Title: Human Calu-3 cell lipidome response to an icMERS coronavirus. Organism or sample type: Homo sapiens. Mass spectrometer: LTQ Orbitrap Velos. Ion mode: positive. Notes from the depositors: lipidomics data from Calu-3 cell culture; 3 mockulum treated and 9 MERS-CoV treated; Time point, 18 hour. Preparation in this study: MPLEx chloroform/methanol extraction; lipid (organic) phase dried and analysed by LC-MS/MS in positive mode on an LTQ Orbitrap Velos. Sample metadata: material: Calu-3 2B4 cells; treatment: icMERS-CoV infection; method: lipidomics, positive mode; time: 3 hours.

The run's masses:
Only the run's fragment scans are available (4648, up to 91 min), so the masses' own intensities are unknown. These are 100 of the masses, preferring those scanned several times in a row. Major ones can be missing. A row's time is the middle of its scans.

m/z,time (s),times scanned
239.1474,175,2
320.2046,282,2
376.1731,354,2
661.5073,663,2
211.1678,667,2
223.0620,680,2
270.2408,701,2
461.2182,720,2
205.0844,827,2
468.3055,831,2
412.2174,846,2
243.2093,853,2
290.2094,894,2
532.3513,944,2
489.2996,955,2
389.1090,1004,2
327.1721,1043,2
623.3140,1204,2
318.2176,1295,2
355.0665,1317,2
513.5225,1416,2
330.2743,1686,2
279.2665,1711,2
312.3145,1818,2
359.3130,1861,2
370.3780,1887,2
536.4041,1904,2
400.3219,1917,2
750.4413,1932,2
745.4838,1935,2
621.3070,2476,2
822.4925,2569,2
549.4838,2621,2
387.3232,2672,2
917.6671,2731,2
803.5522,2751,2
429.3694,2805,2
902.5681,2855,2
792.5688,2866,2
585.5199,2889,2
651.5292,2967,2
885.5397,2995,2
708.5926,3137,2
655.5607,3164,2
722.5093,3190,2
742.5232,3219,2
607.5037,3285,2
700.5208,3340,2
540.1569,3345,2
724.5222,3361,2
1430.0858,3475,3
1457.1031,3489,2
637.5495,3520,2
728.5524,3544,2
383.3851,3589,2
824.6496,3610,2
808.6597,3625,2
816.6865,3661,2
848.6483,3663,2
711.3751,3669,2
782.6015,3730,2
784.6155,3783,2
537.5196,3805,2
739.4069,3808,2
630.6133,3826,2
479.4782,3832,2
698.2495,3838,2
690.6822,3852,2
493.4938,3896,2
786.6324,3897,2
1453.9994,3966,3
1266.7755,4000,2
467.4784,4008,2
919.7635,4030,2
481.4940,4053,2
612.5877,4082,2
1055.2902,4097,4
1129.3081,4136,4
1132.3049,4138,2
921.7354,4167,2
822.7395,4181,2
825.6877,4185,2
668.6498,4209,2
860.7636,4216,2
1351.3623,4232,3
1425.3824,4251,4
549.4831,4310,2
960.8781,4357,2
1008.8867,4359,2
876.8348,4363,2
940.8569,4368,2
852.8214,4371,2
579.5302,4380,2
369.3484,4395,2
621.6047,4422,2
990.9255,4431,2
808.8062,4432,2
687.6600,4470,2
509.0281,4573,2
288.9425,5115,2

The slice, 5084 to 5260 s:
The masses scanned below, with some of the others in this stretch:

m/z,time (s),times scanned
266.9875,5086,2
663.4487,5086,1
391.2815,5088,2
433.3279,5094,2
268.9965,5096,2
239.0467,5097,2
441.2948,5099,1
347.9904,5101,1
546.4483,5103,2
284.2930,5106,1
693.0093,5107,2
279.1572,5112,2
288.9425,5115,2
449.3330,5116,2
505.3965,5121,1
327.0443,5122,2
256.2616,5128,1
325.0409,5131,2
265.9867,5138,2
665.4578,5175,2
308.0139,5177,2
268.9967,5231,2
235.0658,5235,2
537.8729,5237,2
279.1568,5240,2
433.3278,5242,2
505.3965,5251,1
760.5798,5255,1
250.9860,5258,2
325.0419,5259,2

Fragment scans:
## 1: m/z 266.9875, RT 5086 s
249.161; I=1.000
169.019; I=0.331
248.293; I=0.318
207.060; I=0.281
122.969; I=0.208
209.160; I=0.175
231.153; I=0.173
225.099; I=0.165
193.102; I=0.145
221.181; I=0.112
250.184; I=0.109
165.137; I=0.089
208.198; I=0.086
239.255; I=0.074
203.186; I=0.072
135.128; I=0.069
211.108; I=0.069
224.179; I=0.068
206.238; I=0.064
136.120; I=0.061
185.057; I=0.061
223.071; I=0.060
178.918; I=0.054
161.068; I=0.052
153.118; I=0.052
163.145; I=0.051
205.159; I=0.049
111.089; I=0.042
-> Reads as inorganic or metal-containing ion. A better scan would help confirm this. Confidence 0.78.

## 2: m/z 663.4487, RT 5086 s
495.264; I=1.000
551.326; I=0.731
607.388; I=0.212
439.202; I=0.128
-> Tentatively Tris(2,4-di-tert-butylphenyl)phosphate, CC(C)(C)c1ccc(OP(=O)(Oc2ccc(C(C)(C)C)cc2C(C)(C)C)Oc2ccc(C(C)(C)C)cc2C(C)(C)C)c(C(C)(C)C)c1 (C42H63O4P, [M+H]+). Confidence 0.54.
Candidates for C42H63O4P [M+H]+, with the chance of each: Tris(2,4-di-tert-butylphenyl)phosphate, CC(C)(C)c1ccc(OP(=O)(Oc2ccc(C(C)(C)C)cc2C(C)(C)C)Oc2ccc(C(C)(C)C)cc2C(C)(C)C)c(C(C)(C)C)c1, p=54% | tris(3,5-ditert-butylphenyl) phosphate, CC(C)(C)c1cc(OP(=O)(Oc2cc(C(C)(C)C)cc(C(C)(C)C)c2)Oc2cc(C(C)(C)C)cc(C(C)(C)C)c2)cc(C(C)(C)C)c1, p=4% | other, p=42%

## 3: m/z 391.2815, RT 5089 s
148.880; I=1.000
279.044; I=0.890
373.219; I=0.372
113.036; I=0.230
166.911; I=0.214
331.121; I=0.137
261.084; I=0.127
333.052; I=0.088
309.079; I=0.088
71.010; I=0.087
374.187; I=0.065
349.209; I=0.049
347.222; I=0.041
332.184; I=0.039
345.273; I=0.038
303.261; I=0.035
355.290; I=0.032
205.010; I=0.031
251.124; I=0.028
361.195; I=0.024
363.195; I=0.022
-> Tentative composition C24H39O4+. Some main peaks are unassigned, so the spectrum may be mixed.

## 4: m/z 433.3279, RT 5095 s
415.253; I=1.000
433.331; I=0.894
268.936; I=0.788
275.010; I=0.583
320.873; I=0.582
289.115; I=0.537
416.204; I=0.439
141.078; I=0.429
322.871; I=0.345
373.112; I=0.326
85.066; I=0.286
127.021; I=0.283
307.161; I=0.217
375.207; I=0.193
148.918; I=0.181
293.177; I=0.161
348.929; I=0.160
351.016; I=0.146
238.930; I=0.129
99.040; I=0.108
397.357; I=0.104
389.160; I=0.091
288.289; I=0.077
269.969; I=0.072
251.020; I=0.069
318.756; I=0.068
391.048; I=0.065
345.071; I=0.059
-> Tentative composition C27H45O4+. A better scan would help confirm this. Some main peaks are unassigned, so the spectrum may be mixed.

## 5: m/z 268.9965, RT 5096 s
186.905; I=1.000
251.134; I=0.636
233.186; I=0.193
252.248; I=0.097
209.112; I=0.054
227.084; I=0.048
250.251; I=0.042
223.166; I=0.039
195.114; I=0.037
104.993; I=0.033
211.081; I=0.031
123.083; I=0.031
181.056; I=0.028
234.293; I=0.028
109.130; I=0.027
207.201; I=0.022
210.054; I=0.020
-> Likely salt cluster ion: C6H9O6Na4+. A better scan would help confirm this. Confidence 0.95.

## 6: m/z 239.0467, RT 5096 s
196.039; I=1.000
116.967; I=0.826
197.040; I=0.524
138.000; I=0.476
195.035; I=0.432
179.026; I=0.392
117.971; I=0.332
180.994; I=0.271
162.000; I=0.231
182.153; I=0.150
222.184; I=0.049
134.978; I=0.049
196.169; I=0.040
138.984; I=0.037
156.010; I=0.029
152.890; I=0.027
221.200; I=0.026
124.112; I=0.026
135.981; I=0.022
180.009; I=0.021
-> Tentative composition C10H11N2O3S+. A better scan would help confirm this.

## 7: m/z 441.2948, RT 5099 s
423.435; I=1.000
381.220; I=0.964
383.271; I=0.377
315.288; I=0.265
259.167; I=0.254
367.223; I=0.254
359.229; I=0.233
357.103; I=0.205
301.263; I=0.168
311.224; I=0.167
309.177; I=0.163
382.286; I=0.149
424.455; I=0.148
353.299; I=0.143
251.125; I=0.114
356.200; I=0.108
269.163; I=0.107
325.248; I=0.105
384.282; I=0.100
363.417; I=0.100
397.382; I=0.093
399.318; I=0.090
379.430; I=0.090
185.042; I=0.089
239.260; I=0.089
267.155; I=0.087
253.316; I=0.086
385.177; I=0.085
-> Tentative composition C26H42NaO4+. This ion alone may not settle the call.

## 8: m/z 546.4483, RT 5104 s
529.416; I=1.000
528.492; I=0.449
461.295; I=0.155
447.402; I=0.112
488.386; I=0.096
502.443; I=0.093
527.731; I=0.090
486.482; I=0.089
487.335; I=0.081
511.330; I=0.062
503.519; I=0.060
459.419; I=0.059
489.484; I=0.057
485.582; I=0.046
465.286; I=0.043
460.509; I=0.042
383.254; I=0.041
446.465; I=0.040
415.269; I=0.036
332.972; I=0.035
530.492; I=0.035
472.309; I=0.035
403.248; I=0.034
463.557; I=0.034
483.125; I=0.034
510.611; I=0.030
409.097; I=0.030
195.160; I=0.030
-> Tentative composition C34H60NO4+.

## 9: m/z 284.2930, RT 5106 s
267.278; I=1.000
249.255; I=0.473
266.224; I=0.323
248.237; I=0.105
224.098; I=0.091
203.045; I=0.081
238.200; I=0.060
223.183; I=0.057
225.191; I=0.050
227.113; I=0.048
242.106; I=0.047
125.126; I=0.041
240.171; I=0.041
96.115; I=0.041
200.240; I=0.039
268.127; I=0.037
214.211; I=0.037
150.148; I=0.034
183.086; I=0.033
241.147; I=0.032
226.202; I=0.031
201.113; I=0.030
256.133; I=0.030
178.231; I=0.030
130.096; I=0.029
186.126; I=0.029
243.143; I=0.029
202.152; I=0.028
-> Tentative composition C18H38NO+. Some main peaks are unassigned, so the spectrum may be mixed.

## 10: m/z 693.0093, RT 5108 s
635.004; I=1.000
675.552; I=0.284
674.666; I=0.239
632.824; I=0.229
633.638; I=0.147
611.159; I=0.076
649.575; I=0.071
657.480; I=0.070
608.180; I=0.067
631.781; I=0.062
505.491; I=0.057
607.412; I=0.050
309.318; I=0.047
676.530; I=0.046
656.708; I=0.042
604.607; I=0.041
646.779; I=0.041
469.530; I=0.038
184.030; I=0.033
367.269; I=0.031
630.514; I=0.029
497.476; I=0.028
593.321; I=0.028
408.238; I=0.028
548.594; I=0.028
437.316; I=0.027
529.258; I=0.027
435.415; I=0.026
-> Reads as inorganic or metal-containing ion. A better scan would help confirm this. Confidence 0.78.

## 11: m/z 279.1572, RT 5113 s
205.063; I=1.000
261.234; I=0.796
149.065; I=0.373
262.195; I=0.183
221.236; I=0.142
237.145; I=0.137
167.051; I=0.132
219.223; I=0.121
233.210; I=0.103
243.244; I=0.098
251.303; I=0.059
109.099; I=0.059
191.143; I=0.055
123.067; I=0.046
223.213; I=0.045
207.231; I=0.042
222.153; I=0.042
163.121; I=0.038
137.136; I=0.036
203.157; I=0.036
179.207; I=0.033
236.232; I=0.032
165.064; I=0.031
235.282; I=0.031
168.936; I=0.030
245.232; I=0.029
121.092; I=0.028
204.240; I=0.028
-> Ion formula C16H23O4+; adduct and structure open. A better scan would help confirm this. Some main peaks are unassigned, so the spectrum may be mixed.

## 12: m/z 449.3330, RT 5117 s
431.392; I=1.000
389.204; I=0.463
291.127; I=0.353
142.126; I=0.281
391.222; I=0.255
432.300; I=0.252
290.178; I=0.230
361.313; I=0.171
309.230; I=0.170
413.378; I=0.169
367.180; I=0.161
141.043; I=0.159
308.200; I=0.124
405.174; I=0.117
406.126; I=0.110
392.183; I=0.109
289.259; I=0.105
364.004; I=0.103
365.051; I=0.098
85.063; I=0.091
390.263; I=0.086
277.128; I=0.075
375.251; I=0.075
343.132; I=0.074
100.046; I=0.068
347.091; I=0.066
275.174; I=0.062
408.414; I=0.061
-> Tentative composition C26H45N2O4+. A better scan would help confirm this. Some main peaks are unassigned, so the spectrum may be mixed.

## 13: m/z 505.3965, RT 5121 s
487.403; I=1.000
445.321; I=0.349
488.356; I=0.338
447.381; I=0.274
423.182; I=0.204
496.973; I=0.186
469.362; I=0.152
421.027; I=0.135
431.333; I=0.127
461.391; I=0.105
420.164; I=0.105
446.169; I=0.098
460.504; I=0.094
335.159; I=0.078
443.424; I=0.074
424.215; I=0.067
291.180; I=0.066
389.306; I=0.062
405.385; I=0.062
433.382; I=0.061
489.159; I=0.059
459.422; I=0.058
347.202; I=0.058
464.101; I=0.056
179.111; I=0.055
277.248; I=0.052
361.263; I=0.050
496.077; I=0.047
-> Tentative composition C30H53N2O4+. A better scan would help confirm this.

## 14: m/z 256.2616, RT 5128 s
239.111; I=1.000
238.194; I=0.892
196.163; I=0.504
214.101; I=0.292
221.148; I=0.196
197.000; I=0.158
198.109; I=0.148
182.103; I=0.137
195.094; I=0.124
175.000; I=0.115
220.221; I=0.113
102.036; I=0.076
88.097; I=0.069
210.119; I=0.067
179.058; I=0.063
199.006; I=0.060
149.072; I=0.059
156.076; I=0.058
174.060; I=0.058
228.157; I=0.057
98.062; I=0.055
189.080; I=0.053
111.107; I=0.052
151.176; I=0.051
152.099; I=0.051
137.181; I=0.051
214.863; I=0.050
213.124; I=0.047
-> Tentative composition C16H34NO+. Some main peaks are unassigned, so the spectrum may be mixed.

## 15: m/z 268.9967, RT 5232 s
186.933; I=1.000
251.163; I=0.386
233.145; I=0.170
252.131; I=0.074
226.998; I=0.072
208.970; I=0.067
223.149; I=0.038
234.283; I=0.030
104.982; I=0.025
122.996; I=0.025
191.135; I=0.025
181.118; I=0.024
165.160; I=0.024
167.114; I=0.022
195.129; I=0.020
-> Likely salt cluster ion: C6H9O6Na4+. A better scan would help confirm this. Confidence 0.95.

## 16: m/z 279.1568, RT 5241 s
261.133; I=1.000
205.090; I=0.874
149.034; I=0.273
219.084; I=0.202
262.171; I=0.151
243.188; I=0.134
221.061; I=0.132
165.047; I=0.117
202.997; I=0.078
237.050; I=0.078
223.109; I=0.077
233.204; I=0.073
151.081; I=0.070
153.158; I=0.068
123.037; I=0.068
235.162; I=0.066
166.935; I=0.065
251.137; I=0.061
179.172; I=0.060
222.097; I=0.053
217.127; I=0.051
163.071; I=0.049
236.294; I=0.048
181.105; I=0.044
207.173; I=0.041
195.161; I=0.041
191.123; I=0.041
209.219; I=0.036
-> Ion formula C16H23O4+; adduct and structure open. A better scan would help confirm this. Some main peaks are unassigned, so the spectrum may be mixed.

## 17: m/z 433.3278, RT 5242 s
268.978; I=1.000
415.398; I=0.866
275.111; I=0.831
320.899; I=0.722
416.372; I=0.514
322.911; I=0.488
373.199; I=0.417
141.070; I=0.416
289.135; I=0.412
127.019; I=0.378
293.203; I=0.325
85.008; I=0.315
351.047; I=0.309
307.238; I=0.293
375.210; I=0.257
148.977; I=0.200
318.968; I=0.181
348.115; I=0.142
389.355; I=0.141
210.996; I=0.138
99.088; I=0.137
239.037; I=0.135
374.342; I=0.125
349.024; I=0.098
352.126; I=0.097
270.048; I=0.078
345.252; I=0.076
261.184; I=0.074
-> Tentative composition C27H45O4+. Some main peaks are unassigned, so the spectrum may be mixed.

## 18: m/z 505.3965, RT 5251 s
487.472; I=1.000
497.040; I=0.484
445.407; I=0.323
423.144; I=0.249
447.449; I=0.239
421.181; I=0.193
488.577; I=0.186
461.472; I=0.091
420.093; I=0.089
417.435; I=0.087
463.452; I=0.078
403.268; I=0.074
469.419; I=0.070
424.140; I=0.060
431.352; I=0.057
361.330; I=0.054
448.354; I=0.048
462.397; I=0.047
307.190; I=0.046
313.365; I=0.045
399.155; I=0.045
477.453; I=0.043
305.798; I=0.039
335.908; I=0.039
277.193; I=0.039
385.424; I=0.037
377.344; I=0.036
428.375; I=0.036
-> Tentative composition C30H53N2O4+. A better scan would help confirm this. Some main peaks are unassigned, so the spectrum may be mixed.

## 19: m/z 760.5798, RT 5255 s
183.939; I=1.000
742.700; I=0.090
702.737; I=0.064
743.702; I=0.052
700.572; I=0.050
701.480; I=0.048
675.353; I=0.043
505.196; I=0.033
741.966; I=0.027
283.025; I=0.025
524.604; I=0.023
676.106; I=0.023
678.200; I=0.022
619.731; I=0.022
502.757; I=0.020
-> Tentative composition C42H83NO8P+. Confidence 0.88. Class: Glycerophospholipids.

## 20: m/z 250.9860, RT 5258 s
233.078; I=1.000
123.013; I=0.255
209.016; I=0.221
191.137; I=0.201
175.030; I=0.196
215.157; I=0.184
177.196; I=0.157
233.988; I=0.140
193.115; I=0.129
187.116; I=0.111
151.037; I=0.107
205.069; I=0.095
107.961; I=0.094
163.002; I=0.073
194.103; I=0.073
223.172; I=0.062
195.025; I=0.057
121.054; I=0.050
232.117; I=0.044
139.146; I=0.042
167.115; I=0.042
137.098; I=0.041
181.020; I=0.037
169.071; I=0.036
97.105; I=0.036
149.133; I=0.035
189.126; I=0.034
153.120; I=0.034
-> Reads as inorganic or metal-containing ion. A better scan would help confirm this. Confidence 0.78.

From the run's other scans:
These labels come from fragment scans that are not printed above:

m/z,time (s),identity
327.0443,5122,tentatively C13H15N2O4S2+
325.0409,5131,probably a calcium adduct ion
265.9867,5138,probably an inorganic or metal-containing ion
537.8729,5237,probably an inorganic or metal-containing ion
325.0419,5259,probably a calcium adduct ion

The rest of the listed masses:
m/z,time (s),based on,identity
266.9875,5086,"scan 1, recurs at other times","probably an inorganic or metal-containing ion (perhaps background, or a peak's tail)"
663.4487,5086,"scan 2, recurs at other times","tentatively Tris(2,4-di-tert-butylphenyl)phosphate, C42H63O4P [M+H]+, usually a lab contaminant (perhaps background, or a peak's tail)"
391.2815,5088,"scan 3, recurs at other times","tentatively C24H39O4+ (the spectrum may be mixed) (perhaps background, or a peak's tail)"
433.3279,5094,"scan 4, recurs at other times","tentatively C27H45O4+ (the spectrum may be mixed) (perhaps background, or a peak's tail)"
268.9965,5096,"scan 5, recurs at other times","probably a salt cluster ion (perhaps background, or a peak's tail)"
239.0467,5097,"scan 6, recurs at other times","tentatively C10H11N2O3S+ (perhaps background, or a peak's tail)"
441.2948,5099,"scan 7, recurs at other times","tentatively C26H42NaO4+ (perhaps background, or a peak's tail)"
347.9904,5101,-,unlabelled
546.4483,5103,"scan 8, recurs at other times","tentatively C34H60NO4+ (perhaps background, or a peak's tail)"
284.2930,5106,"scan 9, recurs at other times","tentatively C18H38NO+ (the spectrum may be mixed) (perhaps background, or a peak's tail)"
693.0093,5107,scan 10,probably an inorganic or metal-containing ion
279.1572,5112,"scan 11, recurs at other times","probably C16H23O4+ (the spectrum may be mixed) (perhaps background, or a peak's tail)"
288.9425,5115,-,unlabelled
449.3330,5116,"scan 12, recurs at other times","tentatively C26H45N2O4+ (the spectrum may be mixed) (perhaps background, or a peak's tail)"
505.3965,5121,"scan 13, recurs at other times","tentatively C30H53N2O4+ (perhaps background, or a peak's tail)"
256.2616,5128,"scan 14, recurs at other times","tentatively C16H34NO+ (the spectrum may be mixed) (perhaps background, or a peak's tail)"
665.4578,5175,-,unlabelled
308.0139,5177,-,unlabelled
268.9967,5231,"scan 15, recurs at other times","probably a salt cluster ion (perhaps background, or a peak's tail)"
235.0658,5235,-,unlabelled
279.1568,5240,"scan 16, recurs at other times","probably C16H23O4+ (the spectrum may be mixed) (perhaps background, or a peak's tail)"
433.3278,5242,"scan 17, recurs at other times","tentatively C27H45O4+ (the spectrum may be mixed) (perhaps background, or a peak's tail)"
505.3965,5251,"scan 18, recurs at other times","tentatively C30H53N2O4+ (the spectrum may be mixed) (perhaps background, or a peak's tail)"
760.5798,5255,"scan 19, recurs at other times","tentatively C42H83NO8P+ (perhaps background, or a peak's tail)"
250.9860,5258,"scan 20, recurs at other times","probably an inorganic or metal-containing ion (perhaps background, or a peak's tail)"